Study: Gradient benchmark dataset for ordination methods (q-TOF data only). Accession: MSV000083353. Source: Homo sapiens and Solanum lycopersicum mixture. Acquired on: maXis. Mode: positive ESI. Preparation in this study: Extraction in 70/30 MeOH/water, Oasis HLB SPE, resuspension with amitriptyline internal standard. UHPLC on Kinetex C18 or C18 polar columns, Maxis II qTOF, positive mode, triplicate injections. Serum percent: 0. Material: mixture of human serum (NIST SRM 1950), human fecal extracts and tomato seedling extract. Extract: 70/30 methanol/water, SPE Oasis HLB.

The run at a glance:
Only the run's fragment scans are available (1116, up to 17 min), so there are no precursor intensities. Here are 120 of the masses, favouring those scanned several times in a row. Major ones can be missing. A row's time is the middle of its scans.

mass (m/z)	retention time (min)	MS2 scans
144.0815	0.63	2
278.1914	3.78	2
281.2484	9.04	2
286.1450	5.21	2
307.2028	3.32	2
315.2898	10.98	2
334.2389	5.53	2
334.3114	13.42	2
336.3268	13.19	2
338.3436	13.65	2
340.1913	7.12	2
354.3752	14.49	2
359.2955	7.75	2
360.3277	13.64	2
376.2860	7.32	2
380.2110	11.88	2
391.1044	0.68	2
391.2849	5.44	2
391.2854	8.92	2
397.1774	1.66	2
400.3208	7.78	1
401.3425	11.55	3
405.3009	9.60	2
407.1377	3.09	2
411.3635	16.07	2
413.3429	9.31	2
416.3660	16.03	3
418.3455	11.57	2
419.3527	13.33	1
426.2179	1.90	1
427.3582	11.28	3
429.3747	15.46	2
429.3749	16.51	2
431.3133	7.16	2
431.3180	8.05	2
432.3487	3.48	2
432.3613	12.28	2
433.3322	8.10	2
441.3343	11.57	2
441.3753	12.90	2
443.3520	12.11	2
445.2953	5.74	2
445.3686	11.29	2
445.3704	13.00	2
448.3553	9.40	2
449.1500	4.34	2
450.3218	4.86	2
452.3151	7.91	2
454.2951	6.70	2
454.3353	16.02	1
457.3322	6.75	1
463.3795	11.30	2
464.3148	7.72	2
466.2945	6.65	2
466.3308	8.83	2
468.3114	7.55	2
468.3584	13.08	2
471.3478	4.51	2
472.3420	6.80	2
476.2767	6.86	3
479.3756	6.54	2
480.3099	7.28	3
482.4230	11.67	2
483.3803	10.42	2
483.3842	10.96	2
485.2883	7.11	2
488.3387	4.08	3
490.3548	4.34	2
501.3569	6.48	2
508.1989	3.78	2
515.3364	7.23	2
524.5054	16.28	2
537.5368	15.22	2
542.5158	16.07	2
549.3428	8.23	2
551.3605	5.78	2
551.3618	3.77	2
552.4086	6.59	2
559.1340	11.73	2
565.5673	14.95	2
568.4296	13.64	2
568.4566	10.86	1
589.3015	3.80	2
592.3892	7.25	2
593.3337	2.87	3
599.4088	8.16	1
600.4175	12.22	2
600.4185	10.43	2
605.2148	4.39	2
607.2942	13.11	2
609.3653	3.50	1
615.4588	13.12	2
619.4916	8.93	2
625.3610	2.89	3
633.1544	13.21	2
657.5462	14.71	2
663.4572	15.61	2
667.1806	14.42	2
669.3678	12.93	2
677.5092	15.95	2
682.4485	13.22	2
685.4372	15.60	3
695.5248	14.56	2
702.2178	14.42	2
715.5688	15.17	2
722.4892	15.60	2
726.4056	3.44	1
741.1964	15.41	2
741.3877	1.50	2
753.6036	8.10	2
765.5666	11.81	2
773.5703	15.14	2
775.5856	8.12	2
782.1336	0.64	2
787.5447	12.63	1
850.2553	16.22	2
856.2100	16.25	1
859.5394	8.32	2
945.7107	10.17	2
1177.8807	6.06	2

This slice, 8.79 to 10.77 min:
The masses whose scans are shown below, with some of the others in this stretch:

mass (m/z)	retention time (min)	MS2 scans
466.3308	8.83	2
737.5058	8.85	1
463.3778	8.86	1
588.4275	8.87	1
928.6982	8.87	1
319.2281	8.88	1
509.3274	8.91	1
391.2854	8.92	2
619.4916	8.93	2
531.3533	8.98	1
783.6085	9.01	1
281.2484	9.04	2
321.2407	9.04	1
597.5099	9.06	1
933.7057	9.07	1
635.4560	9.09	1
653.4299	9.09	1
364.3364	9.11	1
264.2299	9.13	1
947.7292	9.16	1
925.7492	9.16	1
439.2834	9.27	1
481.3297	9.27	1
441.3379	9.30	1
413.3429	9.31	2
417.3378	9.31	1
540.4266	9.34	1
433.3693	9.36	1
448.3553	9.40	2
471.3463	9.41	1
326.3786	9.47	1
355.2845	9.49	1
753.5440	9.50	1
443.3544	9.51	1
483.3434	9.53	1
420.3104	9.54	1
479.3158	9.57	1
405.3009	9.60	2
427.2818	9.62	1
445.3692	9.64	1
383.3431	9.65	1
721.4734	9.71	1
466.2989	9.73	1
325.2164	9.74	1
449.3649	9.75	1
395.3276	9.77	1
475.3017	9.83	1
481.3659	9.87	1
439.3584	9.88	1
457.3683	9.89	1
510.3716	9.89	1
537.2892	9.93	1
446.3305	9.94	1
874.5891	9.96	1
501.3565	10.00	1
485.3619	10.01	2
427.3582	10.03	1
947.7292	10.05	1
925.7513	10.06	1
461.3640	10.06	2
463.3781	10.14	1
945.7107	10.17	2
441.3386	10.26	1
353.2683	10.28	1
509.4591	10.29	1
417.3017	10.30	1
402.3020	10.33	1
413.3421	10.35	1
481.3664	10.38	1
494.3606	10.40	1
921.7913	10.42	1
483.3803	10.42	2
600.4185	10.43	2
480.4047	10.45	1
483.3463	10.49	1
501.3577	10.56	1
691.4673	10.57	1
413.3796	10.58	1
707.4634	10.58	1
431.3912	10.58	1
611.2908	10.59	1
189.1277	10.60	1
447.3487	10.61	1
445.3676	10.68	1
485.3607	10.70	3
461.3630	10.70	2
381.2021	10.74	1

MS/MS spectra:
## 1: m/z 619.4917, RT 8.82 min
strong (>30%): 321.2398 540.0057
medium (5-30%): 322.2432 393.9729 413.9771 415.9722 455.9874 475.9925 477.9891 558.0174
Ion formula C36H68NaO6+; adduct and structure open. Some main peaks are unassigned, so the spectrum may be mixed.

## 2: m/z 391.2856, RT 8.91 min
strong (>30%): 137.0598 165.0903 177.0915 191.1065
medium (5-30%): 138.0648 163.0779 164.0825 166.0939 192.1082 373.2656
C24H39O4+; most likely C24H38O4 as [M+H]+. No structure assigned. Confidence 0.77.
Peak assignments:
- 191.1065: C12H15O2+
- 177.0915: C11H13O2+
- 165.0903: C10H13O2+
- 137.0598: C8H9O2+
Ranked candidates for C24H38O4 [M+H]+:
- 0.10 Cc1cc(O)cc2c1OC(C)(CCCC(C)CCCC(C)CCC(=O)O)CC2 (in silico)
- 0.90 something else

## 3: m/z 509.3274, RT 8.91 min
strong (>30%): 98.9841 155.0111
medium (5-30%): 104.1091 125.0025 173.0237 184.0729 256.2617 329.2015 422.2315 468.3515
Unassigned.

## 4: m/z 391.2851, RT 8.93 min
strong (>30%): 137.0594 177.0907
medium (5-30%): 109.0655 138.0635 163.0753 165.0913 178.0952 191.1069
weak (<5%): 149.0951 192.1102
Ion formula C24H39O4+; adduct and structure open. Confidence 0.99.
Peak assignments:
- 191.1069: C12H15O2+
- 177.0907: C11H13O2+
- 165.0913: C10H13O2+
- 163.0753: C10H11O2+
- 137.0594: C8H9O2+
- 109.0655: C7H9O+

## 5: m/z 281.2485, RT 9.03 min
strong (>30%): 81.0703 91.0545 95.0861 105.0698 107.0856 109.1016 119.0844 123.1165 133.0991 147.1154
Ion formula C18H33O2+; adduct and structure open. Confidence 1.00. Likely class: Fatty Acyls.
Peak assignments:
- 123.1165: C9H15+
- 109.1016: C8H13+
- 107.0856: C8H11+
- 105.0698: C8H9+
- 95.0861: C7H11+
- 91.0545: C7H7+
- 81.0703: C6H9+

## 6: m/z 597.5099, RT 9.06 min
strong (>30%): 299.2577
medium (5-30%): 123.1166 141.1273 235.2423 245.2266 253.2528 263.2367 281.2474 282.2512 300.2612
Ion formula C36H69O6+; adduct and structure open. Confidence 0.94.
Peak assignments:
- 299.2577: C18H35O3+
- 281.2474: C18H33O2+
- 263.2367: C18H31O+
- 253.2528: C17H33O+
- 245.2266: C18H29+
- 235.2423: C17H31+
- 141.1273: C9H17O+
- 123.1166: C9H15+

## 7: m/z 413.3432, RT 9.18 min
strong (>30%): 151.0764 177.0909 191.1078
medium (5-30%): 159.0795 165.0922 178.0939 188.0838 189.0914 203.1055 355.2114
Tentative composition C28H45O2+. Another ion of the same compound would help confirm this. Confidence 0.65.
Peak assignments:
- 191.1078: C12H15O2+
- 189.0914: C12H13O2+
- 177.0909: C11H13O2+
- 165.0922: C10H13O2+
- 151.0764: C9H11O2+

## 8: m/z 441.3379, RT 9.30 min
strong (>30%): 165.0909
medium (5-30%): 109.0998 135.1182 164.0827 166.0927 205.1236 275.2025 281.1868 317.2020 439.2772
Ion formula C29H45O3+; adduct and structure open. Confidence 0.97. Likely class: Prenol lipids.
Peak assignments:
- 275.2025: C18H27O2+
- 205.1236: C13H17O2+
- 165.0909: C10H13O2+
Ranked candidates for C29H44O3 [M+H]+:
- 0.11 Vatiquinone, CC(C)=CCCC(C)=CCCC(C)=CCCC(C)(O)CCC1=C(C)C(=O)C(C)=C(C)C1=O
- 0.11 13'-hydroxy-alpha-tocotrienol, CC(=CCCC(C)=CCCC(C)=CCCC1(C)CCc2c(C)c(O)c(C)c(C)c2O1)CO
- 0.78 something else

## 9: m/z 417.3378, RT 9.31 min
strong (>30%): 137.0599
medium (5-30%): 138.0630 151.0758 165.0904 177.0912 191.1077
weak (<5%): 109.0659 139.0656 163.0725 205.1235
Ion formula C27H45O3+; adduct and structure open. Confidence 0.99.
Peak assignments:
- 205.1235: C13H17O2+
- 191.1077: C12H15O2+
- 177.0912: C11H13O2+
- 165.0904: C10H13O2+
- 151.0758: C9H11O2+
- 137.0599: C8H9O2+

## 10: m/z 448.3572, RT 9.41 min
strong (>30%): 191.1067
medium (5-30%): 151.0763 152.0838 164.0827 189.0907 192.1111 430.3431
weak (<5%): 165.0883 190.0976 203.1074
Small ions: 151.0763 C9H11O2+. Tentative formulas, best first: C24H51NO4P+ 0.20.

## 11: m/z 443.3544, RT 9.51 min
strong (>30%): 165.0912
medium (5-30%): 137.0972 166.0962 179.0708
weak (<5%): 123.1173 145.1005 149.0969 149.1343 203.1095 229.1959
Ion formula C29H47O3+; adduct and structure open. Confidence 1.00.
Peak assignments:
- 179.0708: C10H11O3+
- 165.0912: C10H13O2+
- 149.0969: C10H13O+
- 137.0972: C9H13O+
- 123.1173: C9H15+
Ranked candidates:
- 0.09 13'-carboxy-alpha-tocopherol, Cc1c(C)c2c(c(C)c1O)CCC(C)(CCCC(C)CCCC(C)CCCC(C)C(=O)O)O2 as [M+H-H2O]+
- 0.06 CC(C)=CCCC(C)=CCCC(C)=CCCC(C)(O)CCc1c(C)c(C)c(O)c(O)c1C as [M+H]+
- 0.06 CC(C)=CCCC(C)=CCCC(C)=CCCC(C)(O)CCc1c(C)c(O)c(C)c(C)c1O as [M+H]+
- 0.05 CC(C)=CCCC(C)=CCCC(C)=CCCC(C)(O)CCc1c(C)c(C)c(C)c(O)c1O as [M+H]+
- 0.74 something else

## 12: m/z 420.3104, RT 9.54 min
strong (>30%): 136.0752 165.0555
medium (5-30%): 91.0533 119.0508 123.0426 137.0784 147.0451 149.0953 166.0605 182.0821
Tyr-C16:0, CCCCCCCCCCCCCCCC(=O)NC(Cc1ccc(O)cc1)C(=O)O or a close isomer (C25H41NO4, [M+H]+). Confidence 0.90. Likely class: Carboxylic acids and derivatives.
Peak assignments:
- 182.0821: C9H12NO3+
- 165.0555: C9H9O3+
- 147.0451: C9H7O2+
- 136.0752: C8H10NO+
Ranked candidates for C25H41NO4 [M+H]+:
- 0.44 Tyr-C16:0, CCCCCCCCCCCCCCCC(=O)NC(Cc1ccc(O)cc1)C(=O)O
- 0.05 ethyl 3-(4-hydroxyphenyl)-2-(tetradecanoylamino)propanoate, CCCCCCCCCCCCCC(=O)NC(Cc1ccc(O)cc1)C(=O)OCC
- 0.51 something else

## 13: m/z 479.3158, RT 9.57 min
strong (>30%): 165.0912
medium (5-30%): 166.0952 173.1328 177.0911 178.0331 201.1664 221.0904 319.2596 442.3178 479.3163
Small ions: 173.1328 C13H17+.

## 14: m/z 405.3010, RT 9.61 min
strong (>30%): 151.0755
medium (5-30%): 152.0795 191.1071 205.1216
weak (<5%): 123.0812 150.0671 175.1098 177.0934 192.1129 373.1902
Ion formula C25H41O4+; adduct and structure open. Confidence 1.00. Likely class: Prenol lipids.
Peak assignments:
- 205.1216: C13H17O2+
- 191.1071: C12H15O2+
- 151.0755: C9H11O2+
- 123.0812: C8H11O+

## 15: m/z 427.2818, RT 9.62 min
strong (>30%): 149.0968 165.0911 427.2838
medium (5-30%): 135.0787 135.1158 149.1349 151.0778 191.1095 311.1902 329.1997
Small ions: 149.0968 C10H13O+.

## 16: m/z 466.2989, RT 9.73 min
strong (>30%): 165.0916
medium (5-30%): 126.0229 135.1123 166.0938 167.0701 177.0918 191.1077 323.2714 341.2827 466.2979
[M+H-H2O]+ of C26H45NO5S; a weak lead is Taurolithocholic acid, CC(CCC(=O)NCCS(=O)(=O)O)C1CCC2C3CCC4CC(O)CCC4(C)C3CCC12C or something close to it. Confidence 0.66.
Peak assignments:
- 466.2979: C26H44NO4S+ precursor
- 341.2827: C24H37O+
- 191.1077: C12H15O2+
- 177.0918: C11H13O2+
- 167.0701: C9H11O3+
- 165.0916: C10H13O2+
- 126.0229: C2H8NO3S+
Ranked candidates for C26H45NO5S [M+H-H2O]+:
- 0.28 Taurolithocholic acid, CC(CCC(=O)NCCS(=O)(=O)O)C1CCC2C3CCC4CC(O)CCC4(C)C3CCC12C
- 0.72 something else

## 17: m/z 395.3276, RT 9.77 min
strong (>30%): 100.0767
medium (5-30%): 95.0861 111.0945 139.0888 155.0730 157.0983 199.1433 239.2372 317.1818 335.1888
Tentative composition C23H43N2O3+. Confidence 0.89.
Peak assignments:
- 239.2372: C16H31O+
- 199.1433: C10H19N2O2+
- 157.0983: C7H13N2O2+
- 100.0767: C5H10NO+
- 95.0861: C7H11+

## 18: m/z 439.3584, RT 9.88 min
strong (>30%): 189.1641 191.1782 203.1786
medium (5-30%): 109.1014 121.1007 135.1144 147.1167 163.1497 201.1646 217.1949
Ion formula C30H47O2+; adduct and structure open. Confidence 1.00.
Peak assignments:
- 217.1949: C16H25+
- 203.1786: C15H23+
- 201.1646: C15H21+
- 189.1641: C14H21+
- 147.1167: C11H15+
- 121.1007: C9H13+
- 109.1014: C8H13+

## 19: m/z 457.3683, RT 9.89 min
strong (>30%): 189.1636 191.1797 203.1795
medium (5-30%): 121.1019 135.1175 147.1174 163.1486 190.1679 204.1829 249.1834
[M+H]+ of C30H48O3; a weak lead is Oleanolic acid, CC1(C)CCC2(C(=O)O)CCC3(C)C(=CCC4C5(C)CCC(O)C(C)(C)C5CCC43C)C2C1 or something close to it. Confidence 0.69. Likely class: Prenol lipids.
Peak assignments:
- 203.1795: C15H23+
- 191.1797: C14H23+
- 189.1636: C14H21+
- 163.1486: C12H19+
- 147.1174: C11H15+
- 135.1175: C10H15+
- 121.1019: C9H13+
Ranked candidates for C30H48O3 [M+H]+:
- 0.11 Oleanolic acid, CC1(C)CCC2(C(=O)O)CCC3(C)C(=CCC4C5(C)CCC(O)C(C)(C)C5CCC43C)C2C1
- 0.11 Ursolic acid, CC1CCC2(C(=O)O)CCC3(C)C(=CCC4C5(C)CCC(O)C(C)(C)C5CCC43C)C2C1C
- 0.07 Katonic acid, CC1(C(=O)O)CCC2(C)CCC3(C)C(=CCC4C5(C)CCC(O)C(C)(C)C5CCC43C)C2C1
- 0.05 Ursolic acid (Malol), CC1CC(C(=O)O)C2CCC3(C)C(=CCC4C5(C)CCC(O)C(C)(C)C5CCC43C)C2C1C
- 0.05 Oleanolic Acid (Caryophyllin), CC1(C)CC(C(=O)O)C2CCC3(C)C(=CCC4C5(C)CCC(O)C(C)(C)C5CCC43C)C2C1
- 0.61 something else

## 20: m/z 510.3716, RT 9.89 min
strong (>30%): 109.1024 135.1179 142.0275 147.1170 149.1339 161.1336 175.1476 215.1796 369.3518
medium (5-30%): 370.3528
[M+H]+ of C29H52NO4P; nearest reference CC(C)CCCC(C)C1CCC2C3CC=C4CC(OP(=O)(O)OCCN)CCC4(C)C3CCC12C, or a close isomer.
Peak assignments:
- 369.3518: C27H45+
- 215.1796: C16H23+
- 175.1476: C13H19+
- 161.1336: C12H17+
- 147.1170: C11H15+
- 142.0275: C2H9NO4P+
- 135.1179: C10H15+

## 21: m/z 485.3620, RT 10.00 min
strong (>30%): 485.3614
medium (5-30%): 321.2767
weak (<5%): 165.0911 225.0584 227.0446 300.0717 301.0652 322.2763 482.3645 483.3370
No annotation.

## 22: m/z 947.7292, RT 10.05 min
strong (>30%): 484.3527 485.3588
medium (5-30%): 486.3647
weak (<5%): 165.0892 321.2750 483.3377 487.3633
Tentative composition C58H100NaO8+. Another ion of the same compound would help confirm this. Confidence 0.72.
Peak assignments:
- 485.3588: C29H50NaO4+

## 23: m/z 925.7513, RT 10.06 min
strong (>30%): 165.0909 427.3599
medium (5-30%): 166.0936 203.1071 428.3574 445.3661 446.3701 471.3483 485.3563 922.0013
Tentative composition C58H101O8+. Confidence 0.52.
Peak assignments:
- 471.3483: C30H47O4+
- 445.3661: C29H49O3+
- 427.3599: C29H47O2+
- 203.1071: C13H15O2+
- 165.0909: C10H13O2+

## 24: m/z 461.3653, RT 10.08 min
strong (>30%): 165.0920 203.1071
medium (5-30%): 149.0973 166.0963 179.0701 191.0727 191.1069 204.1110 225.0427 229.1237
Small ions: 165.0920 C10H13O2+.

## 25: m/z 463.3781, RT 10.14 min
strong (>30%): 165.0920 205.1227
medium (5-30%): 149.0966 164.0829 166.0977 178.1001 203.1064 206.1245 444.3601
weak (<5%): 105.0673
Tentative composition C29H51O4+. Confidence 0.74. Likely class: Prenol lipids.
Peak assignments:
- 444.3601: C29H48O3+•
- 205.1227: C13H17O2+
- 203.1064: C13H15O2+
- 165.0920: C10H13O2+
- 149.0966: C10H13O+
Ranked candidates for C29H50O4 [M+H]+:
- 0.14 Cc1c(C)c2c(c(C)c1O)CCC(C)(CCCC(C)CCCC(C)(O)CCCC(C)(C)O)O2
- 0.06 Cc1c(C)c2c(c(C)c1O)CC(OO)C(C)(CCCC(C)CCCC(C)CCCC(C)C)O2
- 0.05 CC1=C(C)C(=O)C(CCC(C)(O)CCCC(C)CCCC(C)CCCC(C)CO)=C(C)C1=O
- 0.04 CC1=C(C)C(=O)C(CCC(C)(O)CCCC(C)CCCC(C)CCCC(C)(C)O)=C(C)C1=O
- 0.04 Cc1c(C)c2c(c(C)c1O)CCC(C)(CCCC(C)CC(O)CC(C)CCCC(C)(C)O)O2
- 0.67 something else

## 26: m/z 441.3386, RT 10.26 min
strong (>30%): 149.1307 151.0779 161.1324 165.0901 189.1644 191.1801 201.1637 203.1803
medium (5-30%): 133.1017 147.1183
Ion formula C29H45O3+; adduct and structure open. Confidence 1.00.
Peak assignments:
- 203.1803: C15H23+
- 201.1637: C15H21+
- 191.1801: C14H23+
- 189.1644: C14H21+
- 161.1324: C12H17+
- 133.1017: C10H13+

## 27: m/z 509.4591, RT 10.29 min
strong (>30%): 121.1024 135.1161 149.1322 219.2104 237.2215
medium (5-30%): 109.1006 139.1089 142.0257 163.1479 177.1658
Ion formula C32H61O4+; adduct and structure open. Confidence 1.00. Likely class: Fatty Acyls.
Peak assignments:
- 237.2215: C16H29O+
- 219.2104: C16H27+
- 163.1479: C12H19+
- 149.1322: C11H17+
- 135.1161: C10H15+
- 121.1024: C9H13+
- 109.1006: C8H13+

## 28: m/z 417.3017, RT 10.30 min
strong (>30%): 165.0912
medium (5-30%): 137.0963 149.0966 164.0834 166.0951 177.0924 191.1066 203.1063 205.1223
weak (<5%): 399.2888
Ion formula C26H41O4+; adduct and structure open. Confidence 1.00. Likely class: Prenol lipids.
Peak assignments:
- 205.1223: C13H17O2+
- 203.1063: C13H15O2+
- 191.1066: C12H15O2+
- 165.0912: C10H13O2+
- 149.0966: C10H13O+
- 137.0963: C9H13O+

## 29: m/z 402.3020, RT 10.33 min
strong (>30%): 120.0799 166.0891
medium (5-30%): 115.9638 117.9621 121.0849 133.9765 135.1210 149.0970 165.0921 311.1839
Ion formula C25H40NO3+; adduct and structure open.

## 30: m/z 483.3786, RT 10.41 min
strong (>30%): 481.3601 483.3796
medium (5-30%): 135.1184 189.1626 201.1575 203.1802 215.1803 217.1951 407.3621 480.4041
Unassigned.

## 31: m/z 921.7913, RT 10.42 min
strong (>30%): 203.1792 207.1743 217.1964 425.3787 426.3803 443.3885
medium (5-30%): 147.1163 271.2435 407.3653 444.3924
Ion formula C60H105O6+; adduct and structure open. Confidence 1.00.
Peak assignments:
- 443.3885: C30H51O2+
- 425.3787: C30H49O+
- 271.2435: C20H31+
- 217.1964: C16H25+
- 207.1743: C14H23O+
- 203.1792: C15H23+
- 147.1163: C11H15+

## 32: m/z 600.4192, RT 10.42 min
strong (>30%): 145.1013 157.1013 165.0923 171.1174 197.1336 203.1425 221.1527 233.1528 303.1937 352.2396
Small ions: 171.1174 C13H15+, 157.1013 C12H13+, 145.1013 C11H13+.

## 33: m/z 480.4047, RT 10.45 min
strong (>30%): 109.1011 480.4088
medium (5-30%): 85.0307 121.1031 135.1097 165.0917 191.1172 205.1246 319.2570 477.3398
Tentative composition C29H54NO4+. Some main peaks are unassigned, so the spectrum may be mixed.

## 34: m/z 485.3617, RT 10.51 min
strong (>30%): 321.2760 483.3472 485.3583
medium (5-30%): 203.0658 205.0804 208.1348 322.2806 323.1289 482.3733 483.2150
Tentative composition C29H50NaO4+. Another ion of the same compound would help confirm this.

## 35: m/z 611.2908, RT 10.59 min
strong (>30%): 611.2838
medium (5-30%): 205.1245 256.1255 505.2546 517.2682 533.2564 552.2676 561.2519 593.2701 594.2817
Unknown.

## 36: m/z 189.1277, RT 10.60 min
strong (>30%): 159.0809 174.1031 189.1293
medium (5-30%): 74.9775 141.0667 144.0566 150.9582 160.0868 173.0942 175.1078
Tentative composition C13H17O+. The call may need more than this one scan.

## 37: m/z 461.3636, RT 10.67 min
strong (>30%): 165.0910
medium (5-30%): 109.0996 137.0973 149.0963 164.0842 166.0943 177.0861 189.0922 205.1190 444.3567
C29H49O4+; most likely C29H48O4 as [M+H]+. No structure assigned. Confidence 0.86. Likely class: Prenol lipids. This scan alone may not settle the call.
Peak assignments:
- 189.0922: C12H13O2+
- 165.0910: C10H13O2+
- 164.0842: C10H12O2+•
- 149.0963: C10H13O+
- 137.0973: C9H13O+

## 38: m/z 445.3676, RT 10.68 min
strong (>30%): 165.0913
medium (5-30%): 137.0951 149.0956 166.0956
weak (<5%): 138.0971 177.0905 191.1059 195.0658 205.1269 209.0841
Tentative composition C29H49O3+. Confidence 0.77. Likely class: Prenol lipids. This scan alone may not settle the call.
Peak assignments:
- 165.0913: C10H13O2+
- 149.0956: C10H13O+

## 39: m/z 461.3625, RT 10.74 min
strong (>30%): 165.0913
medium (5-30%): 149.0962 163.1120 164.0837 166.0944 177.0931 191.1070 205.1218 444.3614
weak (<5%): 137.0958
C29H49O4+; most likely C29H48O4 as [M+H]+. No structure assigned. Confidence 0.90. Likely class: Prenol lipids.
Peak assignments:
- 444.3614: C29H48O3+•
- 205.1218: C13H17O2+
- 191.1070: C12H15O2+
- 165.0913: C10H13O2+
- 164.0837: C10H12O2+•
- 163.1120: C11H15O+
- 149.0962: C10H13O+
- 137.0958: C9H13O+

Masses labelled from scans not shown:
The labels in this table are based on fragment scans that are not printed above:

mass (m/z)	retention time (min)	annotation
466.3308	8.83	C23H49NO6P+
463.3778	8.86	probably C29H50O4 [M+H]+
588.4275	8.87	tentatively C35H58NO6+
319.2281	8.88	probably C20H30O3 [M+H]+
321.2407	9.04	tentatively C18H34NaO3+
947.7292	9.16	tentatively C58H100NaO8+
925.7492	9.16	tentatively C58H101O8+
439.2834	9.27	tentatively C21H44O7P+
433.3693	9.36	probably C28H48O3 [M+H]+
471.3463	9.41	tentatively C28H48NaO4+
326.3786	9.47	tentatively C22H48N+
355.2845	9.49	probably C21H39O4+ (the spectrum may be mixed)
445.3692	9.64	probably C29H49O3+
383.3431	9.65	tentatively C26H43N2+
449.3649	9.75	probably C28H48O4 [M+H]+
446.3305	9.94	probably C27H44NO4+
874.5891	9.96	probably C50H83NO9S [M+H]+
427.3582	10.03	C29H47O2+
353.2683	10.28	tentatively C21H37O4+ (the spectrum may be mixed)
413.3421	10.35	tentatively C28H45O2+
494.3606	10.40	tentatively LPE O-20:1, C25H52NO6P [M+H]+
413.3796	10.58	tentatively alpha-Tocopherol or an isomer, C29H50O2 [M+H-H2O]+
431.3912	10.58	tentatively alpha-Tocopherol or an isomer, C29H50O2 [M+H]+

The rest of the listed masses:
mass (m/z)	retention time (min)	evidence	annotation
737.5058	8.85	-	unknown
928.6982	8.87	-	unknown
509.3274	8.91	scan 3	unknown
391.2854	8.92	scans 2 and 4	probably C24H38O4 [M+H]+
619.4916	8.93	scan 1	probably C36H68NaO6+ (the spectrum may be mixed)
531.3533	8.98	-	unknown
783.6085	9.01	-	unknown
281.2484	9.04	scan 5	C18H33O2+
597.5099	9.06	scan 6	C36H69O6+
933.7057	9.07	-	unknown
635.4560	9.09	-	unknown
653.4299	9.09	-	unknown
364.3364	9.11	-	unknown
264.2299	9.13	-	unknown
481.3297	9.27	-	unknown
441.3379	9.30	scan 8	C29H45O3+
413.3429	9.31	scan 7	tentatively C28H45O2+
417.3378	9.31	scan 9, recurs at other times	C27H45O3+ (perhaps background, or a peak's tail)
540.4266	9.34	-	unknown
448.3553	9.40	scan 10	unknown
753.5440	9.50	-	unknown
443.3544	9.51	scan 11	C29H47O3+
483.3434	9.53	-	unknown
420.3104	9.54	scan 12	Tyr-C16:0 or an isomer, C25H41NO4 [M+H]+
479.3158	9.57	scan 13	unknown
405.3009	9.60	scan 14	C25H41O4+
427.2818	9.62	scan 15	unknown
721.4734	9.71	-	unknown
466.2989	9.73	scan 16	tentatively Taurolithocholic acid or an isomer, C26H45NO5S [M+H-H2O]+
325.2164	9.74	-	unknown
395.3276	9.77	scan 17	tentatively C23H43N2O3+
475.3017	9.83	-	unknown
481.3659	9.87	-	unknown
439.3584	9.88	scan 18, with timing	probably [M+H-H2O]+ of the molecule that gives 457.3683 (tentatively Oleanolic acid or an isomer)
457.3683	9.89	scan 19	tentatively Oleanolic acid or an isomer, C30H48O3 [M+H]+
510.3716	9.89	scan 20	tentatively CC(C)CCCC(C)C1CCC2C3CC=C4CC(OP(=O)(O)OCCN)CCC4(C)C3CCC12C or an isomer, C29H52NO4P [M+H]+
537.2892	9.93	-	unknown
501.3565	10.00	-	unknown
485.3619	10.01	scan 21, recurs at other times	unknown (perhaps background, or a peak's tail)
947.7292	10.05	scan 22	tentatively C58H100NaO8+
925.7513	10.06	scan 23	tentatively C58H101O8+
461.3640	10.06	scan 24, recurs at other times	unknown (perhaps background, or a peak's tail)
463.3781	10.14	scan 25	tentatively C29H51O4+
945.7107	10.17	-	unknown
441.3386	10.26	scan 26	C29H45O3+
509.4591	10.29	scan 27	C32H61O4+
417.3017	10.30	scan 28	C26H41O4+
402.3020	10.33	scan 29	probably C25H40NO3+
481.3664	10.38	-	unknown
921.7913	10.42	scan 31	C60H105O6+
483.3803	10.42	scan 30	unknown
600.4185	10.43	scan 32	unknown
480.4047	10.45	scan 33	tentatively C29H54NO4+ (the spectrum may be mixed)
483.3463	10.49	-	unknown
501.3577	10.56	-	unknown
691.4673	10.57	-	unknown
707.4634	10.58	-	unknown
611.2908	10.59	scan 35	unknown
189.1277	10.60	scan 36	tentatively C13H17O+
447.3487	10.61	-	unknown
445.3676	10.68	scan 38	tentatively C29H49O3+
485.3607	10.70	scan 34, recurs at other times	tentatively C29H50NaO4+ (perhaps background, or a peak's tail)
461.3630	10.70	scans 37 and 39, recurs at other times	probably C29H48O4 [M+H]+ (perhaps background, or a peak's tail)
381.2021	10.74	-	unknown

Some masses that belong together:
- At 9.89 min, 2 masses probably come from one molecule, tentatively Oleanolic acid or an isomer (C30H48O3): 457.3683 [M+H]+ and 439.3584 [M+H-H2O]+.